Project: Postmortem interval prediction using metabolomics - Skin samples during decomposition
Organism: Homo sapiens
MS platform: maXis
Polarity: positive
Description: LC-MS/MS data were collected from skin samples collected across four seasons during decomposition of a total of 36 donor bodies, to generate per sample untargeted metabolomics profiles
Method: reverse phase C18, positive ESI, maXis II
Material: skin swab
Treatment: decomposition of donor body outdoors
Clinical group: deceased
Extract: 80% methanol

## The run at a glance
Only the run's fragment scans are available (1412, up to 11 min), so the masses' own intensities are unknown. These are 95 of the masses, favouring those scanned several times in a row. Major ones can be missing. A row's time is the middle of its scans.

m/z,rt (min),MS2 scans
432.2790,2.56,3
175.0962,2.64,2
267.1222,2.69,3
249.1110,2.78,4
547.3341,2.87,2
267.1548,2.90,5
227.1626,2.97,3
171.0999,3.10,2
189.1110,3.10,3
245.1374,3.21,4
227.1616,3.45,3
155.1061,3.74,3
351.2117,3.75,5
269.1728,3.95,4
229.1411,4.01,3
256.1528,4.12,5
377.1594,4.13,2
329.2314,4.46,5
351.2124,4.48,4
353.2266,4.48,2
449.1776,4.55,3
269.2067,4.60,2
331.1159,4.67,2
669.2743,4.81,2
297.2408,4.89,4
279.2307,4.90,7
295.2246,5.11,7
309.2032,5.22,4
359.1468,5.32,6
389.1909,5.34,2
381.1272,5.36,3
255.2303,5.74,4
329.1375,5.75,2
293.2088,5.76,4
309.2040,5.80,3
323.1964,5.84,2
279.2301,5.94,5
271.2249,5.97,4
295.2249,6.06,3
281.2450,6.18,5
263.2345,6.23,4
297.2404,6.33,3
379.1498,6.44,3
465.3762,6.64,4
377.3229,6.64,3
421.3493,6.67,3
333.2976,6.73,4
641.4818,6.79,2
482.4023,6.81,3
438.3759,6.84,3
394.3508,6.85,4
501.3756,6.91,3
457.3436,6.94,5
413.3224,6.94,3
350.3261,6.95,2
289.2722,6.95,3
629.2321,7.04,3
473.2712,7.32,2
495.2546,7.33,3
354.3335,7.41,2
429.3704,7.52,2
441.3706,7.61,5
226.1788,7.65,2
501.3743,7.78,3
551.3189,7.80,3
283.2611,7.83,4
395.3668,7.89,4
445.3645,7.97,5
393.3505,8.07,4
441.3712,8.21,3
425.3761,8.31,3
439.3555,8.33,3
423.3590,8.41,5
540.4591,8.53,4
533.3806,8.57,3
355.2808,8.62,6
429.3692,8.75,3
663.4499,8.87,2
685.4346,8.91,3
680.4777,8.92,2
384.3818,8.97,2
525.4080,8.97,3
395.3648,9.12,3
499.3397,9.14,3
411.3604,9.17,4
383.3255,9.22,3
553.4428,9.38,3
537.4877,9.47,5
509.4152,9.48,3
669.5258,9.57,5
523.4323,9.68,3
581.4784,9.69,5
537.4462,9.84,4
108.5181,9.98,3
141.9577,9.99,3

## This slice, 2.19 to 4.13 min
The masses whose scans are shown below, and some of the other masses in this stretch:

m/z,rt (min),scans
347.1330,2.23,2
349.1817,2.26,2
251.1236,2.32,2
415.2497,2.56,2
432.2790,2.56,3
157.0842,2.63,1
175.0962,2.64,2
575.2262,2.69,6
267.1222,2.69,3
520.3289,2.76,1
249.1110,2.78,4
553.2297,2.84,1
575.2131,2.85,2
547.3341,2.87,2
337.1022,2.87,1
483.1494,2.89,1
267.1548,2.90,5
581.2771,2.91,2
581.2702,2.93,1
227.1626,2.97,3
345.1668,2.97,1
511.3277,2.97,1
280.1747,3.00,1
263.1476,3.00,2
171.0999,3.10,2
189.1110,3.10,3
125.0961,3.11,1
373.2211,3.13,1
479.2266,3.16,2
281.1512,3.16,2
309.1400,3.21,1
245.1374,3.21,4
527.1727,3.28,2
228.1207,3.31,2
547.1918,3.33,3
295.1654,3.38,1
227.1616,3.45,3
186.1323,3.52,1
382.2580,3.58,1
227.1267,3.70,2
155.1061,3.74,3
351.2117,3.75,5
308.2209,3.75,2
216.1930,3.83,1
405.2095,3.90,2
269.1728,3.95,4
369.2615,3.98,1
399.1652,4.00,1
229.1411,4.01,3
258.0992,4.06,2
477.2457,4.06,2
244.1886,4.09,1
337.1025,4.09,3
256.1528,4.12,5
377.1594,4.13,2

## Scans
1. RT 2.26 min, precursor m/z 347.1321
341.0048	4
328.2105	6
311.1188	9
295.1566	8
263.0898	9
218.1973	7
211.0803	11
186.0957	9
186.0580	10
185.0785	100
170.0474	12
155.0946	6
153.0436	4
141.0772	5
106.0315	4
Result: Tentative composition C15H23O9+. A better scan would help confirm this. Much of the strong signal is not assigned to this ion.

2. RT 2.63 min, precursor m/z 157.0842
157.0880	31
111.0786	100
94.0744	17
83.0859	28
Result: Ion formula C8H13O3+; adduct and structure open. A better scan would help confirm this.

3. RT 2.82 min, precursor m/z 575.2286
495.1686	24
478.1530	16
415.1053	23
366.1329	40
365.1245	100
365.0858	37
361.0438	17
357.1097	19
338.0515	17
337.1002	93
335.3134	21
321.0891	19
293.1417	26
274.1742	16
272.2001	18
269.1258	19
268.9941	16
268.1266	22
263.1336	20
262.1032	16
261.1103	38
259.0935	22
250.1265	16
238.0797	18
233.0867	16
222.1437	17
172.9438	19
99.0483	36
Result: Tentative composition C31H36NaO9+. A better scan would help confirm this.
Assigned peaks: 259.0935 = C13H16NaO4+ | 269.1258 = C10H21O8+ | 293.1417 = C16H21O5+ | 321.0891 = C21H14NaO2+ | 415.1053 = C21H19O9+ | 495.1686 = C27H27O9+ (loss of C4H9Na)

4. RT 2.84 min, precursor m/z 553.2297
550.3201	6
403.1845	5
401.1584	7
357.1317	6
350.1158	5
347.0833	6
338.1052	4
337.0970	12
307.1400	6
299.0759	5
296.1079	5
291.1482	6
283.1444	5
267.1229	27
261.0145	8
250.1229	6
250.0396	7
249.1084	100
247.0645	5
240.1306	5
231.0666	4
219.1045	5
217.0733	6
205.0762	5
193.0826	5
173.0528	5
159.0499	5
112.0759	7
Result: Tentative composition C27H37O12+. Another ion of the same compound would help confirm this. Much of the strong signal is not assigned to this ion.

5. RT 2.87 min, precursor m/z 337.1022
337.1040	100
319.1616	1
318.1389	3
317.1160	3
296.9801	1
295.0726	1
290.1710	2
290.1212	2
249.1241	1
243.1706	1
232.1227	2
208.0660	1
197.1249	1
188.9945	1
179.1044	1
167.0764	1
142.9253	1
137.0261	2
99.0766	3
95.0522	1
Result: Ion formula C18H18NaO5+; adduct and structure open. Another ion of the same compound would help confirm this.

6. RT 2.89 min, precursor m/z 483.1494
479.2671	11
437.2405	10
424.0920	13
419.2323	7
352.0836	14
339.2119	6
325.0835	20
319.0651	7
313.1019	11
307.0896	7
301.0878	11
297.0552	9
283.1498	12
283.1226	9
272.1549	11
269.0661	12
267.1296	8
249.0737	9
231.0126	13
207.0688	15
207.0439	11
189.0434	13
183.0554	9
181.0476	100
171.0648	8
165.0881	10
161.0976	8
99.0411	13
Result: Tentatively 4-Hydroxy-2-methoxyphenol 1-O-(6-O-syringoyl)glucoside, COc1cc(O)ccc1OC1OC(COC(=O)c2cc(OC)c(O)c(OC)c2)C(O)C(O)C1O or a related isomer (C22H26O12, [M+H]+). A better scan would help confirm this.
Assigned peaks: 161.0976 = C11H13O+ | 171.0648 = C8H11O4+ | 181.0476 = C9H9O4+ | 231.0126 = C8H7O8+ | 249.0737 = C13H13O5+ | 269.0661 = C12H13O7+ | 301.0878 = C20H13O3+ | 307.0896 = C8H19O12+ | 319.0651 = C12H15O10+
Possible structures for C22H26O12 [M+H]+ (probability): 4-Hydroxy-2-methoxyphenol 1-O-(6-O-syringoyl)glucoside, COc1cc(O)ccc1OC1OC(COC(=O)c2cc(OC)c(O)c(OC)c2)C(O)C(O)C1O: 0.19 | COc1cc(OC2OC(COC(=O)c3cc(OC)c(O)c(OC)c3)C(O)C(O)C2O)ccc1O: 0.16 | not listed: 0.65

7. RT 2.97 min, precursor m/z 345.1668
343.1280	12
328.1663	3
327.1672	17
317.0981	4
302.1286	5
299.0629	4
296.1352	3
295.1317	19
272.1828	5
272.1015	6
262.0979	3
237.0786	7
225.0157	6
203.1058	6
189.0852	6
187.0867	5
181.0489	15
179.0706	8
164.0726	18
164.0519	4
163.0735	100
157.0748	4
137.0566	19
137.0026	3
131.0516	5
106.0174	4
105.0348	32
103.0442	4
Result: Ion formula C20H25O5+; adduct and structure open. A better scan would help confirm this. Much of the strong signal is not assigned to this ion.

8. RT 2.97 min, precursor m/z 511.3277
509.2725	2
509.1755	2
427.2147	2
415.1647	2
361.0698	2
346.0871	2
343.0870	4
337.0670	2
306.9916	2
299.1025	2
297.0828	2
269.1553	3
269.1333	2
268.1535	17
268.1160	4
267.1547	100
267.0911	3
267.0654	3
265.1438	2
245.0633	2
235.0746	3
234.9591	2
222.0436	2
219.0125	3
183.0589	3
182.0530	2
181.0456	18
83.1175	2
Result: Tentative composition C26H48NaO8+. A better scan would help confirm this.
Assigned peaks: 181.0456 = C7H10NaO4+ | 267.1547 = C13H24NaO4+

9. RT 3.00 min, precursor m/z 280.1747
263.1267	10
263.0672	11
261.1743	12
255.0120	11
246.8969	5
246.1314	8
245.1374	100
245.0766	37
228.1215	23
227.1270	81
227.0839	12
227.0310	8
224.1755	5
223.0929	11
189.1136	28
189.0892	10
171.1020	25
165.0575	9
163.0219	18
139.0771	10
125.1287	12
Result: Tentative composition C12H26NO6+.
Assigned peaks: 139.0771 = C8H11O2+ | 171.1020 = C9H15O3+ | 189.1136 = C9H17O4+ (loss of C3H9NO2) | 227.1270 = C12H19O4+ (loss of 2 H2O + NH3) | 228.1215 = C11H18NO4+ | 245.1374 = C12H21O5+ (loss of H2O + NH3) | 246.1314 = C11H20NO5+

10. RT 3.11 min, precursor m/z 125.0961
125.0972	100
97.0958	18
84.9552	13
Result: Ion formula C8H13O+; adduct and structure open. A better scan would help confirm this.

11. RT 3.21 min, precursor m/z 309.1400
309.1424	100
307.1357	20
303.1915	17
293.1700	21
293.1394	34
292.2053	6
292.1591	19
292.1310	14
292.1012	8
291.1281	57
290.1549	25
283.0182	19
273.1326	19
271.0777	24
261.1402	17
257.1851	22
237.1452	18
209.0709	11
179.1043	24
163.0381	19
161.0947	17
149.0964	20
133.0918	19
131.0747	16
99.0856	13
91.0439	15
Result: Tentative composition C15H21N2O5+. A better scan would help confirm this. Much of the strong signal is not assigned to this ion.

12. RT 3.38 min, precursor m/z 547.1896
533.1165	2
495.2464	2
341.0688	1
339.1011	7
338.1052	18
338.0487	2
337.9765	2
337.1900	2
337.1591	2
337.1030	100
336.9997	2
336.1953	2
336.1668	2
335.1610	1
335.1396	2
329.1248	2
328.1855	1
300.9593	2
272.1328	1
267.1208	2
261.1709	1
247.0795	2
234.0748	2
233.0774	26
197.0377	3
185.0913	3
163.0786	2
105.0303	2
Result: Tentative formulas, best first: C26H31N2O11+ 0.10.

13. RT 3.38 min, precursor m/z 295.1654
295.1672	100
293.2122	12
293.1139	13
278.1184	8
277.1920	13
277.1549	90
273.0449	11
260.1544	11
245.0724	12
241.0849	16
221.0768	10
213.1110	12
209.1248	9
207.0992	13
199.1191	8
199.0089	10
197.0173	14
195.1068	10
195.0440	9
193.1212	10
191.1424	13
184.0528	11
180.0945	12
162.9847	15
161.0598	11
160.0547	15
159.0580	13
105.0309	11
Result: Mass differences fit H2O to 277.1549. Tentative formulas, best first: C15H23N2O4+ 0.64; C13H28O5P+ 0.14. The first would be C15H22N2O4 as [M+H]+. Assuming C15H23N2O4+: fragments: 277.1549 C15H21N2O3+, 213.1110 C11H17O4+, 193.1212 C12H17O2+, 191.1424 C13H19O+, 161.0598 C10H9O2+, 105.0309 C2H5N2O3+.

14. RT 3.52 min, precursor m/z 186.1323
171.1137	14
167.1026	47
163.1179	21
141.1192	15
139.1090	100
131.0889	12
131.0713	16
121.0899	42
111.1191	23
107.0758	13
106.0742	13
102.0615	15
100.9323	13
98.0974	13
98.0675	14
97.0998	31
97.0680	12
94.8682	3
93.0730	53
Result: Fragments with one fitting formula: 98.0974 C6H12N+.

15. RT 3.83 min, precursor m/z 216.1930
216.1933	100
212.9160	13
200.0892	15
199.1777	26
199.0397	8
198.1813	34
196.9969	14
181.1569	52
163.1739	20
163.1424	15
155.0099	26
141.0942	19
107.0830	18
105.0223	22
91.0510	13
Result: Mass differences fit H2O + NH3 to 181.1569.

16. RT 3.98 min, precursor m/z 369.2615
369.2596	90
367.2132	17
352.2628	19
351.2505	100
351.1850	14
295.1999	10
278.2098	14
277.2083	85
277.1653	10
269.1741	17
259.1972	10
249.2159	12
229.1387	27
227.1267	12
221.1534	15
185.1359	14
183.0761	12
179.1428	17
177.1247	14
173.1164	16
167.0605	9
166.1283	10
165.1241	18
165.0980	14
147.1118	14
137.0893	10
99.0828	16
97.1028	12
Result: Tentative composition C21H37O5+. A better scan would help confirm this.

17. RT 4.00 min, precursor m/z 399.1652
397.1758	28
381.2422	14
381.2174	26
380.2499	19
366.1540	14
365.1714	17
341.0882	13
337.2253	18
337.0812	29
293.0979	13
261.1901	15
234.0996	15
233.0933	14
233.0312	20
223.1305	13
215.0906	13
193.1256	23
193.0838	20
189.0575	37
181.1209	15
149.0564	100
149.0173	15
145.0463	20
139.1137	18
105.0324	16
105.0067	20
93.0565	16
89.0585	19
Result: Fragments with one fitting formula: 89.0585 C4H9O2+. Often a marker: 89.0585 (polyethylene glycol unit); isomers are possible.

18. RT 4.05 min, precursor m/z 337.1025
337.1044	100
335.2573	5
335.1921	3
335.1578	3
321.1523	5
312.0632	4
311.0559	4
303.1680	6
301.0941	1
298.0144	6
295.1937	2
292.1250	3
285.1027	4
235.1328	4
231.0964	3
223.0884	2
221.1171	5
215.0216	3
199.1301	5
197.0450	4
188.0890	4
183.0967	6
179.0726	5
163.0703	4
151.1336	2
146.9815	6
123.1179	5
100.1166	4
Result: Ion formula C18H18NaO5+; adduct and structure open. Another ion of the same compound would help confirm this.

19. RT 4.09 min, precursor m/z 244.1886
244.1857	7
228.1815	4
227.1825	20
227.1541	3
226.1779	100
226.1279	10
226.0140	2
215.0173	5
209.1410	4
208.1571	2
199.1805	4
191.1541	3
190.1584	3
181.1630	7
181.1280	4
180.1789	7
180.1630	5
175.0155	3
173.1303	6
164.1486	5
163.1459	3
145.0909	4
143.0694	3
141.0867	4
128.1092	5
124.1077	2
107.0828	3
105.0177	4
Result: Ion formula C13H26NO3+; adduct and structure open. A better scan would help confirm this.
Assigned peaks: 226.1779 = C13H24NO2+ (loss of H2O)

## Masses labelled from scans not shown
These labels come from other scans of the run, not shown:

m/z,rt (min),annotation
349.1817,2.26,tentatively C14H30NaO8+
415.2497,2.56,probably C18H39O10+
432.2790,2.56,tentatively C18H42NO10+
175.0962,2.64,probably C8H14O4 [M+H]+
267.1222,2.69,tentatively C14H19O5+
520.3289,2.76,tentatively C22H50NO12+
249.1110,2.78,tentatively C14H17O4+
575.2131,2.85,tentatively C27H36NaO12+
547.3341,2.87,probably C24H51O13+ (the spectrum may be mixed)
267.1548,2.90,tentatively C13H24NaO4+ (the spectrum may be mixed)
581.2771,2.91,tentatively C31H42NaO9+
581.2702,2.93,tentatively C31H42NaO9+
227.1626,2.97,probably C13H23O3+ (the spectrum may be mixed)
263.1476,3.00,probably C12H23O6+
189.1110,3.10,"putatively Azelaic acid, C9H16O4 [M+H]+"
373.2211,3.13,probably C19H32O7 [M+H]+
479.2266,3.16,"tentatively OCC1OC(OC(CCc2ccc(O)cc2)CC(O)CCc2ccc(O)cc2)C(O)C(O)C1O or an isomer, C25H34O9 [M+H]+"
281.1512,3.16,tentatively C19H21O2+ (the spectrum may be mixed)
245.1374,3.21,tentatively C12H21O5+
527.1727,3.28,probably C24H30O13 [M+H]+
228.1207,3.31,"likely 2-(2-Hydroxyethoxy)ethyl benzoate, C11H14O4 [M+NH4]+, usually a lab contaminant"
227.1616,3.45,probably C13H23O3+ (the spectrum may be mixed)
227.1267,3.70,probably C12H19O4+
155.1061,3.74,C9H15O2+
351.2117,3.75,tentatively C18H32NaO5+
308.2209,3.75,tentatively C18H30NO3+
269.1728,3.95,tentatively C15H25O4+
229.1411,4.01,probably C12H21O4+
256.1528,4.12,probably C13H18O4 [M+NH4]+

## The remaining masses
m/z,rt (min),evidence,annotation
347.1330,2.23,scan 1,tentatively C15H23O9+ (the spectrum may be mixed)
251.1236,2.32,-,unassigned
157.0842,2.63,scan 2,probably C8H13O3+
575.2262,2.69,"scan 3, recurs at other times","tentatively C31H36NaO9+ (perhaps background, or a peak's tail)"
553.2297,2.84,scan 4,tentatively C27H37O12+ (the spectrum may be mixed)
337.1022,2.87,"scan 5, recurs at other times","probably C18H18NaO5+ (perhaps background, or a peak's tail)"
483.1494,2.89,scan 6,"tentatively 4-Hydroxy-2-methoxyphenol 1-O-(6-O-syringoyl)glucoside or an isomer, C22H26O12 [M+H]+"
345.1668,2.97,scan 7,probably C20H25O5+ (the spectrum may be mixed)
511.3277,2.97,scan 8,tentatively C26H48NaO8+
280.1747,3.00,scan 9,tentatively C12H26NO6+
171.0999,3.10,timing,probably [M+H-H2O]+ of the molecule that gives 189.1110 (putatively Azelaic acid)
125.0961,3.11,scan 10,probably C8H13O+
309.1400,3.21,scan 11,tentatively C15H21N2O5+ (the spectrum may be mixed)
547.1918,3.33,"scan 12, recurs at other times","unassigned (perhaps background, or a peak's tail)"
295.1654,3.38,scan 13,unassigned
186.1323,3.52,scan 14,unassigned
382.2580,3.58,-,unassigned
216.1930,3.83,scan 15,unassigned
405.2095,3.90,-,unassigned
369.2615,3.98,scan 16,tentatively C21H37O5+
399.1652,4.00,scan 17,unassigned
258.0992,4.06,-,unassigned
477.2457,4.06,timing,probably [2M+H]+ of the molecule that gives 256.1528 (C13H18O4)
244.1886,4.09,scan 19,probably C13H26NO3+
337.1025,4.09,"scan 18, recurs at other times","probably C18H18NaO5+ (perhaps background, or a peak's tail)"
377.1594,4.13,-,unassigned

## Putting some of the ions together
- At 3.10 min, 2 masses probably come from one molecule, putatively Azelaic acid (C9H16O4): 189.1110 [M+H]+ and 171.0999 [M+H-H2O]+.
- At 4.12 min, 2 masses probably come from one molecule, C13H18O4: 256.1528 [M+NH4]+ and 477.2457 [2M+H]+.